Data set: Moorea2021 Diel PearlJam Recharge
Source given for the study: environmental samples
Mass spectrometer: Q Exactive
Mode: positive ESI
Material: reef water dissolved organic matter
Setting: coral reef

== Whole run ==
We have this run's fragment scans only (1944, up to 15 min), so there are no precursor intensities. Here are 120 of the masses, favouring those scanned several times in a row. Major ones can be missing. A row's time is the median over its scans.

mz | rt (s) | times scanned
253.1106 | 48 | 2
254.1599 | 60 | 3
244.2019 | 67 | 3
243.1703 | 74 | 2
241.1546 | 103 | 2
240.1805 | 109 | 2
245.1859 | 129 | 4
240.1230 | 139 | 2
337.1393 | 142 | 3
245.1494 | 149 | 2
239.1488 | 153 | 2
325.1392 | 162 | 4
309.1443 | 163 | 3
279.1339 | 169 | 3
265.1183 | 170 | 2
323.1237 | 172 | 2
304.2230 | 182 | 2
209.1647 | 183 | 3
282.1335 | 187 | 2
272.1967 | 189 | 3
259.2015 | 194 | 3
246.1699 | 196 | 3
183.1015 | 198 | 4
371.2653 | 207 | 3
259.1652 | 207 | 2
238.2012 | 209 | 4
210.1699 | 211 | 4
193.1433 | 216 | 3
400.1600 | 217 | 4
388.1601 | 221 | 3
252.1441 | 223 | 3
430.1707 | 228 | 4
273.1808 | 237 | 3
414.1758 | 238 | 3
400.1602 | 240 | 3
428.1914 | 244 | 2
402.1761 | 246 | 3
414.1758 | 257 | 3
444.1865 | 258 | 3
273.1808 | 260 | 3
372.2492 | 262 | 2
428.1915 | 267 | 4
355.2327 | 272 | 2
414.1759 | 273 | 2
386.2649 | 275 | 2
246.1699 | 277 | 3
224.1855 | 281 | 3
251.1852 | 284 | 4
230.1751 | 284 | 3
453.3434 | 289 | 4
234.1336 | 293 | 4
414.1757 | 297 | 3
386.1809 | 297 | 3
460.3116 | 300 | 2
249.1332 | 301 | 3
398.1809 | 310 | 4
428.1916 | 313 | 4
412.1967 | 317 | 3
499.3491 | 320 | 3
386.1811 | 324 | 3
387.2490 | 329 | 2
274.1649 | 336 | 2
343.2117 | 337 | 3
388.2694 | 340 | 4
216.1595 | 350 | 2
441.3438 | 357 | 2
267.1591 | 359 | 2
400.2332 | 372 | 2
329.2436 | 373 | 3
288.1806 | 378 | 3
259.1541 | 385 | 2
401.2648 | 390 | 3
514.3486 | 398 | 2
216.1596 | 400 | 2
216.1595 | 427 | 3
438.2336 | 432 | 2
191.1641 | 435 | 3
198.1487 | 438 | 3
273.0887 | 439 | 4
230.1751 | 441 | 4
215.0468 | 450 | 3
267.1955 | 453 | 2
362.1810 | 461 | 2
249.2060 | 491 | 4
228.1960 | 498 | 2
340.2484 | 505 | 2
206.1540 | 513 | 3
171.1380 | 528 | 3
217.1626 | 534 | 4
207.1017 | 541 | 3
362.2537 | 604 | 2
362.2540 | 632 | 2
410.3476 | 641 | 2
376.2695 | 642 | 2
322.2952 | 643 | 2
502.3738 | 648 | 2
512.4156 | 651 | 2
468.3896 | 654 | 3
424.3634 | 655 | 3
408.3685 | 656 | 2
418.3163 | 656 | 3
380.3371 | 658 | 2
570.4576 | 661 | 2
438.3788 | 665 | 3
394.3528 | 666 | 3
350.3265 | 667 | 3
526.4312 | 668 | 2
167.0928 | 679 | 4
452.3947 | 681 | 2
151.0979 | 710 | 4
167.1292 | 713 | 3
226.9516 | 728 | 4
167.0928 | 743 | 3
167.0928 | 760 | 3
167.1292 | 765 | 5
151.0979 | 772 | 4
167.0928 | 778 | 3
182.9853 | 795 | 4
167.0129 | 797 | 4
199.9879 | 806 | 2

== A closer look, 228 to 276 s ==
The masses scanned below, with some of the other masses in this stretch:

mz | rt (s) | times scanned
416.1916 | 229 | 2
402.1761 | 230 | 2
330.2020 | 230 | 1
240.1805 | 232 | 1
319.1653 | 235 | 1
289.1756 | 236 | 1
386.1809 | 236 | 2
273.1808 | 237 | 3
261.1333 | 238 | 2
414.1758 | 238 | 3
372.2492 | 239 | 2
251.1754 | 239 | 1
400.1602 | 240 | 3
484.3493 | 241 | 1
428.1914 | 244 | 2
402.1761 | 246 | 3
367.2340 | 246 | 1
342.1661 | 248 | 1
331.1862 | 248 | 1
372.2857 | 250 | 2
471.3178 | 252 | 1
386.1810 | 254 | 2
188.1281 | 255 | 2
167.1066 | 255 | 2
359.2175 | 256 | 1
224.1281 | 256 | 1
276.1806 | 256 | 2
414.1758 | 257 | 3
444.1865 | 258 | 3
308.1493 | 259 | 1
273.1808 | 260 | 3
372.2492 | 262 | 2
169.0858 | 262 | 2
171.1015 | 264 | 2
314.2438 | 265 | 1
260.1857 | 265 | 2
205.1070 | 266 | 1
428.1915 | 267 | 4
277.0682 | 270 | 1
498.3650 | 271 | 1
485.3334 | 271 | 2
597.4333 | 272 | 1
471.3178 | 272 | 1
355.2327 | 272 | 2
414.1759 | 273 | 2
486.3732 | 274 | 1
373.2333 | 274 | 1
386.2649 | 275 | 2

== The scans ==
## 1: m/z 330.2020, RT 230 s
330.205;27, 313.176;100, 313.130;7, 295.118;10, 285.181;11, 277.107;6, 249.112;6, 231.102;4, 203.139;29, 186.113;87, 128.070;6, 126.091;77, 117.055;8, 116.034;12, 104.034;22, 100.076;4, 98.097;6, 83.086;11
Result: Best ion formula, uncertain: C15H28N3O5+. Estimated probability 0.85.
Peak formulas, by exact mass: m/z 330.205 precursor; m/z 313.176 C15H25N2O5+ (loss of NH3); m/z 285.181 C14H25N2O4+ (loss of CH3NO); m/z 203.139 C9H19N2O3+ (loss of C6H9NO2); m/z 186.113 C9H16NO3+ (loss of C6H12N2O2); m/z 128.070 C6H10NO2+; m/z 126.091 C7H12NO+; m/z 117.055 C5H9O3+; m/z 116.034 C4H6NO3+; m/z 104.034 C3H6NO3+; m/z 100.076 C5H10NO+; m/z 98.097 C6H12N+; m/z 83.086 C6H11+

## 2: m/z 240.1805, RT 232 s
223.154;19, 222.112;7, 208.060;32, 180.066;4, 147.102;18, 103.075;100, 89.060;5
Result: [M+NH4]+ of C10H22O5, probably Tetraglyme, COCCOCCOCCOCCOC. Estimated probability 0.85. Class: Organooxygen compounds. A better scan would help confirm this.
Peak formulas, by exact mass: m/z 223.154 C10H23O5+ (loss of NH3); m/z 147.102 C7H15O3+ (piece *CCOCCOCCOC); m/z 103.075 C5H11O2+ (piece *CCOCCOC); m/z 89.060 C4H9O2+ (piece *COCCOC)
Candidates for C10H22O5 [M+NH4]+, with the chance of each: Tetraglyme, COCCOCCOCCOCCOC, p=85%; none of these, p=15%

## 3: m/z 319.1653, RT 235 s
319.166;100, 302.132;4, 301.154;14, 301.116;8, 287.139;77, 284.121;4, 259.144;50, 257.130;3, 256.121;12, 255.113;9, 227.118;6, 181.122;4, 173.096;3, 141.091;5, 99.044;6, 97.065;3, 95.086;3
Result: Ion C17H23N2O4+, likely [M+H]+ of C17H22N2O4; structure open. Estimated probability 0.74.
Peak formulas, by exact mass: m/z 319.166 precursor; m/z 287.139 C16H19N2O3+ (loss of CH4O); m/z 259.144 C15H19N2O2+ (loss of C2H4O2); m/z 257.130 C15H17N2O2+ (loss of C2H6O2); m/z 256.121 C15H16N2O2+•; m/z 255.113 C15H15N2O2+; m/z 227.118 C14H15N2O+ (loss of C3H8O3); m/z 181.122 C11H17O2+ (loss of C6H6N2O2); m/z 173.096 C12H13O+ (loss of C5H10N2O3); m/z 141.091 C8H13O2+ (loss of C9H10N2O2); m/z 99.044 C5H7O2+; m/z 97.065 C6H9O+; m/z 95.086 C7H11+

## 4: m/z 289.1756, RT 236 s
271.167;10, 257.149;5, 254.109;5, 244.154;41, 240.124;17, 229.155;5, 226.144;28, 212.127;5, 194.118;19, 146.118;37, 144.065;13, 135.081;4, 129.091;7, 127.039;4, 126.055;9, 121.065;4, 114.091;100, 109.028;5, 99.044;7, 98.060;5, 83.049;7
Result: Ion C13H25N2O5+, likely [M+H]+ of C13H24N2O5; structure open. Estimated probability 0.85.
Peak formulas, by exact mass: m/z 257.149 C12H21N2O4+ (loss of CH4O); m/z 244.154 C12H22NO4+ (loss of CH3NO); m/z 240.124 C12H18NO4+; m/z 229.155 C11H21N2O3+ (loss of C2H4O2); m/z 226.144 C12H20NO3+ (loss of CH5NO2); m/z 194.118 C11H16NO2+; m/z 146.118 C7H16NO2+ (loss of C6H9NO3); m/z 144.065 C6H10NO3+ (loss of C7H15NO2); m/z 135.081 C9H11O+; m/z 129.091 C7H13O2+ (loss of C6H12N2O3); m/z 127.039 C6H7O3+ (loss of C7H18N2O2); m/z 126.055 C6H8NO2+ (loss of C7H17NO3); m/z 121.065 C8H9O+; m/z 114.091 C6H12NO+ (loss of C7H13NO4); m/z 109.028 C6H5O2+; m/z 99.044 C5H7O2+ (loss of C8H18N2O3); m/z 98.060 C5H8NO+ (loss of C8H17NO4); m/z 83.049 C5H7O+

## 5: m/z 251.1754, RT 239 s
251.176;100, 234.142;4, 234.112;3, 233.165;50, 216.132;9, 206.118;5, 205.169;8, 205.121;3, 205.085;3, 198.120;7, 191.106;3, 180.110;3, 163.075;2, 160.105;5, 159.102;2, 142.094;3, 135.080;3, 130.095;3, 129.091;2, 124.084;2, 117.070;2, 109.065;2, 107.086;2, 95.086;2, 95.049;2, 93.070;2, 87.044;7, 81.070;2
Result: The ion is C14H23N2O2+. Estimated probability 0.97.
Peak formulas, by exact mass: m/z 251.176 precursor; m/z 233.165 C14H21N2O+ (loss of H2O); m/z 206.118 C12H16NO2+ (loss of C2H7N); m/z 205.169 C13H21N2+ (loss of CH2O2); m/z 205.121 C13H17O2+ (loss of CH6N2); m/z 191.106 C12H15O2+ (loss of C2H8N2); m/z 163.075 C10H11O2+ (loss of C4H12N2); m/z 135.080 C9H11O+ (loss of C5H12N2O); m/z 129.091 C7H13O2+ (loss of C7H10N2); m/z 117.070 C9H9+ (loss of C5H14N2O2); m/z 109.065 C7H9O+ (loss of C7H14N2O); m/z 107.086 C8H11+ (loss of C6H12N2O2); m/z 95.086 C7H11+ (loss of C7H12N2O2); m/z 95.049 C6H7O+ (loss of C8H16N2O); m/z 93.070 C7H9+ (loss of C7H14N2O2); m/z 87.044 C4H7O2+ (loss of C10H16N2); m/z 81.070 C6H9+ (loss of C8H14N2O2)

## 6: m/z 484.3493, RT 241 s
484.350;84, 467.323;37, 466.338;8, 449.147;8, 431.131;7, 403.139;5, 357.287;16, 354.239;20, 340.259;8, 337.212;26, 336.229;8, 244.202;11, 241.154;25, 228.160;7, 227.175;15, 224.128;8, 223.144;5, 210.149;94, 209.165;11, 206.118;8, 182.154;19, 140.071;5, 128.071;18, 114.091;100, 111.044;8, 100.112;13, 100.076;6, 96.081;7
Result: Ion C24H46N5O5+, likely [M+H]+ of C24H45N5O5; structure open. Estimated probability 0.98.
Peak formulas, by exact mass: m/z 484.350 precursor; m/z 467.323 C24H43N4O5+ (loss of NH3); m/z 466.338 C24H44N5O4+ (loss of H2O); m/z 357.287 C18H37N4O3+ (loss of C6H9NO2); m/z 354.239 C18H32N3O4+ (loss of C6H14N2O); m/z 340.259 C18H34N3O3+ (loss of C6H12N2O2); m/z 337.212 C18H29N2O4+ (loss of C6H17N3O); m/z 336.229 C18H30N3O3+ (loss of C6H16N2O2); m/z 244.202 C12H26N3O2+; m/z 241.154 C12H21N2O3+; m/z 228.160 C12H22NO3+; m/z 227.175 C12H23N2O2+; m/z 224.128 C12H18NO3+; m/z 223.144 C12H19N2O2+; m/z 210.149 C12H20NO2+; m/z 209.165 C12H21N2O+; m/z 206.118 C12H16NO2+; m/z 182.154 C11H20NO+; m/z 140.071 C7H10NO2+; m/z 128.071 C6H10NO2+; m/z 114.091 C6H12NO+; m/z 111.044 C6H7O2+; m/z 100.112 C6H14N+; m/z 100.076 C5H10NO+; m/z 96.081 C6H10N+

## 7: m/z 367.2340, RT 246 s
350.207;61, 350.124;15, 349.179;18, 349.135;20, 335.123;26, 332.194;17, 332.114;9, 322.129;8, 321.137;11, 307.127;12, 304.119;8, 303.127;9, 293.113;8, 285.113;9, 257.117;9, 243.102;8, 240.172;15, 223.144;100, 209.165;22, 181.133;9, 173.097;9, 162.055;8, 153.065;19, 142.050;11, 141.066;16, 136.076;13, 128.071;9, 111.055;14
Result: The ion is C18H31N4O4+. Estimated probability 0.99.
Peak formulas, by exact mass: m/z 350.207 C18H28N3O4+ (loss of NH3); m/z 223.144 C12H19N2O2+ (loss of C6H12N2O2); m/z 209.165 C12H21N2O+ (loss of C6H10N2O3); m/z 181.133 C10H17N2O+ (loss of C8H14N2O3); m/z 173.097 C12H13O+ (loss of C6H18N4O3); m/z 162.055 C9H8NO2+; m/z 153.065 C7H9N2O2+; m/z 142.050 C6H8NO3+; m/z 141.066 C6H9N2O2+; m/z 136.076 C8H10NO+; m/z 128.071 C6H10NO2+; m/z 111.055 C5H7N2O+

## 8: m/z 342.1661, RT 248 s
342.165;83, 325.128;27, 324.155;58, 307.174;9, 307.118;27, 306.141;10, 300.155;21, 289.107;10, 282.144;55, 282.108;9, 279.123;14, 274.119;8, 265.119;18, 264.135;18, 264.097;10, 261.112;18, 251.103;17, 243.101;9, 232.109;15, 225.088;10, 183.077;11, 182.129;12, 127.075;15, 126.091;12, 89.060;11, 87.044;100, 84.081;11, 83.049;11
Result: Best ion formula, uncertain: C15H24N3O6+. Estimated probability 0.71.
Peak formulas, by exact mass: m/z 342.165 precursor; m/z 324.155 C15H22N3O5+ (loss of H2O); m/z 300.155 C13H22N3O5+ (loss of C2H2O); m/z 282.144 C13H20N3O4+ (loss of C2H4O2); m/z 282.108 C12H16N3O5+ (loss of C3H8O); m/z 274.119 C14H16N3O3+; m/z 265.119 C13H17N2O4+ (loss of C2H7NO2); m/z 264.135 C13H18N3O3+ (loss of C2H6O3); m/z 251.103 C12H15N2O4+ (loss of C3H9NO2); m/z 232.109 C14H16O3+•; m/z 225.088 C10H13N2O4+ (loss of C5H11NO2); m/z 183.077 C8H11N2O3+ (loss of C7H13NO3); m/z 182.129 C9H16N3O+ (loss of C6H8O5); m/z 127.075 C7H11O2+; m/z 126.091 C7H12NO+; m/z 89.060 C4H9O2+; m/z 87.044 C4H7O2+; m/z 84.081 C5H10N+; m/z 83.049 C5H7O+

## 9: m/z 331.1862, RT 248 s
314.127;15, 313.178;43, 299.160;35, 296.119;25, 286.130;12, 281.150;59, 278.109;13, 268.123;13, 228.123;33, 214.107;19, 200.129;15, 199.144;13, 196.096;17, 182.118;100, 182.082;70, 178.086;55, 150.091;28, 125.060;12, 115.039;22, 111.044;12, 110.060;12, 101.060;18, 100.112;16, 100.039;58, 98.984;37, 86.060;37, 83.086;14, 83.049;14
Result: Ion C15H27N2O6+, likely [M+H]+ of C15H26N2O6; structure open. Estimated probability 0.93.
Peak formulas, by exact mass: m/z 299.160 C14H23N2O5+ (loss of CH4O); m/z 281.150 C14H21N2O4+; m/z 228.123 C11H18NO4+ (loss of C4H9NO2); m/z 214.107 C10H16NO4+ (loss of C5H11NO2); m/z 200.129 C10H18NO3+ (loss of C5H9NO3); m/z 199.144 C10H19N2O2+ (loss of C5H8O4); m/z 196.096 C10H14NO3+ (loss of C5H13NO3); m/z 182.118 C10H16NO2+ (loss of C5H11NO4); m/z 182.082 C9H12NO3+ (loss of C6H15NO3); m/z 178.086 C10H12NO2+; m/z 150.091 C9H12NO+ (loss of C6H15NO5); m/z 125.060 C7H9O2+; m/z 115.039 C5H7O3+; m/z 111.044 C6H7O2+; m/z 110.060 C6H8NO+; m/z 101.060 C5H9O2+; m/z 100.112 C6H14N+; m/z 100.039 C4H6NO2+; m/z 86.060 C4H8NO+; m/z 83.086 C6H11+; m/z 83.049 C5H7O+

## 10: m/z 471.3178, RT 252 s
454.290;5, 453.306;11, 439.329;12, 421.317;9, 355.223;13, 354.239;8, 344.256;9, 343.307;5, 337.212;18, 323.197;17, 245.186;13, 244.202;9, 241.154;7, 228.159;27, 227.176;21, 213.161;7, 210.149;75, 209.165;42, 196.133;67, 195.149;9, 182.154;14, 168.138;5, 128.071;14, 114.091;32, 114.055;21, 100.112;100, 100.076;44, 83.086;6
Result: Ion C23H43N4O6+, likely [M+H]+ of C23H42N4O6; structure open. Estimated probability 0.85.
Peak formulas, by exact mass: m/z 454.290 C23H40N3O6+ (loss of NH3); m/z 453.306 C23H41N4O5+ (loss of H2O); m/z 355.223 C18H31N2O5+ (loss of C5H12N2O); m/z 354.239 C18H32N3O4+ (loss of C5H11NO2); m/z 343.307 C18H39N4O2+ (loss of C5H4O4); m/z 337.212 C18H29N2O4+ (loss of C5H14N2O2); m/z 323.197 C17H27N2O4+ (loss of C6H16N2O2); m/z 245.186 C12H25N2O3+; m/z 244.202 C12H26N3O2+; m/z 241.154 C12H21N2O3+; m/z 228.159 C12H22NO3+; m/z 227.176 C12H23N2O2+; m/z 213.161 C11H21N2O2+; m/z 210.149 C12H20NO2+; m/z 209.165 C12H21N2O+; m/z 196.133 C11H18NO2+; m/z 195.149 C11H19N2O+; m/z 182.154 C11H20NO+; m/z 168.138 C10H18NO+; m/z 128.071 C6H10NO2+; m/z 114.091 C6H12NO+; m/z 114.055 C5H8NO2+; m/z 100.112 C6H14N+; m/z 100.076 C5H10NO+; m/z 83.086 C6H11+

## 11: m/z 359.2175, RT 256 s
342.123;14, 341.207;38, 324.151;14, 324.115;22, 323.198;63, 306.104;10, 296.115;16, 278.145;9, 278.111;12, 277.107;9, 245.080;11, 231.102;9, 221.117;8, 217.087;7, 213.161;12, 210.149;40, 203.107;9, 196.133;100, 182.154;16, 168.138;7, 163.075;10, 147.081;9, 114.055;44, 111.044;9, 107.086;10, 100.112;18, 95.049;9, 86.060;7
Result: Ion C17H31N2O6+, likely [M+H]+ of C17H30N2O6; structure open. Estimated probability 0.91.
Peak formulas, by exact mass: m/z 341.207 C17H29N2O5+ (loss of H2O); m/z 323.198 C17H27N2O4+ (loss of 2 H2O); m/z 231.102 C14H15O3+; m/z 213.161 C11H21N2O2+ (loss of C6H10O4); m/z 210.149 C12H20NO2+ (loss of C5H11NO4); m/z 196.133 C11H18NO2+ (loss of C6H13NO4); m/z 182.154 C11H20NO+ (loss of C6H11NO5); m/z 168.138 C10H18NO+ (loss of C7H13NO5); m/z 163.075 C10H11O2+; m/z 147.081 C10H11O+; m/z 114.055 C5H8NO2+; m/z 111.044 C6H7O2+; m/z 107.086 C8H11+; m/z 100.112 C6H14N+; m/z 95.049 C6H7O+; m/z 86.060 C4H8NO+
Candidates for C17H30N2O6 [M+H]+, with the chance of each: O=C(O)CCCCC(=O)NCCCCCCNC(=O)CCCC(=O)O (in silico), p=13%; none of these, p=87%

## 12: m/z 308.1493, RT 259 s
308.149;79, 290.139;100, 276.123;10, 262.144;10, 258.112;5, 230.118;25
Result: Ion C16H22NO5+, likely [M+H]+ of C16H21NO5; structure open. Estimated probability 0.98.
Peak formulas, by exact mass: m/z 308.149 precursor; m/z 290.139 C16H20NO4+ (loss of H2O); m/z 276.123 C15H18NO4+ (loss of CH4O); m/z 262.144 C15H20NO3+ (loss of CH2O2); m/z 258.112 C15H16NO3+; m/z 230.118 C14H16NO2+ (loss of C2H6O3)

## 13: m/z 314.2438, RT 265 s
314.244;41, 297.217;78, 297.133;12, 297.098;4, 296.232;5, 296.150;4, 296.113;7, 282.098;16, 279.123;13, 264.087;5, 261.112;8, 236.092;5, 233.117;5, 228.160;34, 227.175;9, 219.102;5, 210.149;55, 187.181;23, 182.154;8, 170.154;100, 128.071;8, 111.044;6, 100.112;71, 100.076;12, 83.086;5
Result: Ion C16H32N3O3+, likely [M+H]+ of C16H31N3O3; structure open. Estimated probability 0.93.
Peak formulas, by exact mass: m/z 314.244 precursor; m/z 297.217 C16H29N2O3+ (loss of NH3); m/z 228.160 C12H22NO3+ (loss of C4H10N2); m/z 227.175 C12H23N2O2+ (loss of C4H9NO); m/z 210.149 C12H20NO2+ (loss of C4H12N2O); m/z 187.181 C10H23N2O+ (loss of C6H9NO2); m/z 182.154 C11H20NO+ (loss of C5H12N2O2); m/z 170.154 C10H20NO+ (loss of C6H12N2O2); m/z 128.071 C6H10NO2+ (loss of C10H22N2O); m/z 111.044 C6H7O2+; m/z 100.112 C6H14N+; m/z 100.076 C5H10NO+; m/z 83.086 C6H11+

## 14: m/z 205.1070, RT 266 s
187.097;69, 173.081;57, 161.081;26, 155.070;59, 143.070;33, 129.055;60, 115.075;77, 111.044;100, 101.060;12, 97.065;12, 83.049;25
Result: The ion is C9H17O5+. Estimated probability 1.00.
Peak formulas, by exact mass: m/z 187.097 C9H15O4+ (loss of H2O); m/z 173.081 C8H13O4+ (loss of CH4O); m/z 161.081 C7H13O4+ (loss of C2H4O); m/z 155.070 C8H11O3+; m/z 143.070 C7H11O3+ (loss of C2H6O2); m/z 129.055 C6H9O3+ (loss of C3H8O2); m/z 115.075 C6H11O2+ (loss of C3H6O3); m/z 111.044 C6H7O2+; m/z 101.060 C5H9O2+ (loss of C4H8O3); m/z 97.065 C6H9O+ (loss of C3H8O4); m/z 83.049 C5H7O+ (loss of C4H10O4)

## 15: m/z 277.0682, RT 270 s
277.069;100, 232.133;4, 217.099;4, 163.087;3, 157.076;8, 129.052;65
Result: Ion C12H14NaO6+, likely [M+Na]+ of C12H14O6; structure open. Estimated probability 0.98. Class: Benzene and substituted derivatives.
Peak formulas, by exact mass: m/z 277.069 precursor; m/z 129.052 C4H10NaO3+ (loss of C8H4O3)
Candidates for C12H14O6 [M+Na]+, with the chance of each: 2-[2-(2-hydroxyethoxy)ethoxycarbonyl]benzoic acid, O=C(O)c1ccccc1C(=O)OCCOCCO, p=27%; none of these, p=73%

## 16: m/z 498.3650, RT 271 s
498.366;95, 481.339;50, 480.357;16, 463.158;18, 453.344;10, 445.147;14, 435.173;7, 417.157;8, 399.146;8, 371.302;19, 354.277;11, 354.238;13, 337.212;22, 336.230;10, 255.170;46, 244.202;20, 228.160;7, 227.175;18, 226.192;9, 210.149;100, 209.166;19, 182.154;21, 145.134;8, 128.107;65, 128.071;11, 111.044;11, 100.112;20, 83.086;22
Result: Ion C25H48N5O5+, likely [M+H]+ of C25H47N5O5; structure open. Estimated probability 0.98.
Peak formulas, by exact mass: m/z 498.366 precursor; m/z 481.339 C25H45N4O5+ (loss of NH3); m/z 453.344 C24H45N4O4+ (loss of CH3NO); m/z 371.302 C19H39N4O3+ (loss of C6H9NO2); m/z 354.238 C18H32N3O4+ (loss of C7H16N2O); m/z 337.212 C18H29N2O4+ (loss of C7H19N3O); m/z 255.170 C13H23N2O3+; m/z 244.202 C12H26N3O2+; m/z 228.160 C12H22NO3+; m/z 227.175 C12H23N2O2+; m/z 226.192 C12H24N3O+; m/z 210.149 C12H20NO2+; m/z 209.166 C12H21N2O+; m/z 182.154 C11H20NO+; m/z 145.134 C7H17N2O+; m/z 128.107 C7H14NO+; m/z 128.071 C6H10NO2+; m/z 111.044 C6H7O2+; m/z 100.112 C6H14N+; m/z 83.086 C6H11+

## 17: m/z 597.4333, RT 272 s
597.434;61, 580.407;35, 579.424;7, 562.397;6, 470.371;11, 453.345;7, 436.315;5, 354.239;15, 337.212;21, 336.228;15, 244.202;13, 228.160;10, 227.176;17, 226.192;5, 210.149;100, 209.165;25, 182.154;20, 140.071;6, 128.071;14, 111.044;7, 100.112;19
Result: Ion C30H57N6O6+, likely [M+H]+ of C30H56N6O6; structure open. Estimated probability 0.95.
Peak formulas, by exact mass: m/z 597.434 precursor; m/z 580.407 C30H54N5O6+ (loss of NH3); m/z 579.424 C30H55N6O5+ (loss of H2O); m/z 562.397 C30H52N5O5+ (loss of H2O + NH3); m/z 470.371 C24H48N5O4+ (loss of C6H9NO2); m/z 453.345 C24H45N4O4+ (loss of C6H12N2O2); m/z 354.239 C18H32N3O4+; m/z 337.212 C18H29N2O4+; m/z 336.228 C18H30N3O3+; m/z 244.202 C12H26N3O2+; m/z 228.160 C12H22NO3+; m/z 227.176 C12H23N2O2+; m/z 226.192 C12H24N3O+; m/z 210.149 C12H20NO2+; m/z 209.165 C12H21N2O+; m/z 182.154 C11H20NO+; m/z 140.071 C7H10NO2+; m/z 128.071 C6H10NO2+; m/z 111.044 C6H7O2+; m/z 100.112 C6H14N+
Candidates for C30H56N6O6 [M+H]+, with the chance of each: NC(=O)CCCCC(=O)NCCCCCCNC(=O)CCCCC(=O)NCCCCCCNC(=O)CCCCC(N)=O (in silico), p=14%; none of these, p=86%

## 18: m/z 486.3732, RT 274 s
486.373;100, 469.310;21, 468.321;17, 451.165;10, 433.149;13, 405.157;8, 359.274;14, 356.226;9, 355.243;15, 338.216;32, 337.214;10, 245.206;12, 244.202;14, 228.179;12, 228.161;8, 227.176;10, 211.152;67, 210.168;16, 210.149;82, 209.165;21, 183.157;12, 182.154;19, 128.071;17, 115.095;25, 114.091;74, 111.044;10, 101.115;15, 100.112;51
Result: Best ion formula, uncertain: C25H49N4O5+. What was isolated is the M+1 isotope of that ion.

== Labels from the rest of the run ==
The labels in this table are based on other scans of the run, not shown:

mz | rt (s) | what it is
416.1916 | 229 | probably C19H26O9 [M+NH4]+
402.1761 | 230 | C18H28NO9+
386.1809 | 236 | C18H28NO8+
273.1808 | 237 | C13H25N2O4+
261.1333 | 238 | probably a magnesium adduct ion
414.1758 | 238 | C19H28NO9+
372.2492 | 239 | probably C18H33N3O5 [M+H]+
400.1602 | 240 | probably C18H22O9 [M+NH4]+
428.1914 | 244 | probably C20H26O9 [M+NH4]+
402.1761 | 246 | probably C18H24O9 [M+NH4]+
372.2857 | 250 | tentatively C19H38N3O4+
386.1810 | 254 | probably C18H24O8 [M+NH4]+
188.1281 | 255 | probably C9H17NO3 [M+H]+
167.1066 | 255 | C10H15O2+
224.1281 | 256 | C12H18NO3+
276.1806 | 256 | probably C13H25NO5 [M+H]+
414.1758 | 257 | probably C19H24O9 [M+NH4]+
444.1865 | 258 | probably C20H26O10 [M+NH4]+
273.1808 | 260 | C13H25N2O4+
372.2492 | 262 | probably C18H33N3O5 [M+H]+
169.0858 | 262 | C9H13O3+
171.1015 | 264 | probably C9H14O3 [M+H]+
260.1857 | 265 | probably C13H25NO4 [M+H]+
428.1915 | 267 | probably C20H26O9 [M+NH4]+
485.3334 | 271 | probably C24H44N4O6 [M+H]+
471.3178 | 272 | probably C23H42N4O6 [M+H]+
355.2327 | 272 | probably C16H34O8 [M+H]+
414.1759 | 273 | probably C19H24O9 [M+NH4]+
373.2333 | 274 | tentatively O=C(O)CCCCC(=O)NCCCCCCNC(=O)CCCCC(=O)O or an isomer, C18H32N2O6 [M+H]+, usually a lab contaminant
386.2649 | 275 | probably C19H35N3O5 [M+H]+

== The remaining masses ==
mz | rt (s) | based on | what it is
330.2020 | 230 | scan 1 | tentatively C15H28N3O5+
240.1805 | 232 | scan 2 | likely Tetraglyme, C10H22O5 [M+NH4]+, usually a lab contaminant
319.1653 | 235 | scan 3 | probably C17H22N2O4 [M+H]+
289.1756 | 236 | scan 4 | probably C13H24N2O5 [M+H]+
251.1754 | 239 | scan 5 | C14H23N2O2+
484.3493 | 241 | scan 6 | probably C24H45N5O5 [M+H]+
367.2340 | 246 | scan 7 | C18H31N4O4+
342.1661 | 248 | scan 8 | tentatively C15H24N3O6+
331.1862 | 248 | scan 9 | probably C15H26N2O6 [M+H]+
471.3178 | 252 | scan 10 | probably C23H42N4O6 [M+H]+
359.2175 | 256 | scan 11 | probably C17H30N2O6 [M+H]+
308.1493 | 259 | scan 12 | probably C16H21NO5 [M+H]+
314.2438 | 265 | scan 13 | probably C16H31N3O3 [M+H]+
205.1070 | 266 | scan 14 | C9H17O5+
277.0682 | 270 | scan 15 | probably C12H14O6 [M+Na]+
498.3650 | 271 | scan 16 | probably C25H47N5O5 [M+H]+
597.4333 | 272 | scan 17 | probably C30H56N6O6 [M+H]+
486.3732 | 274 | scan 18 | perhaps an isotope peak of C25H49N4O5+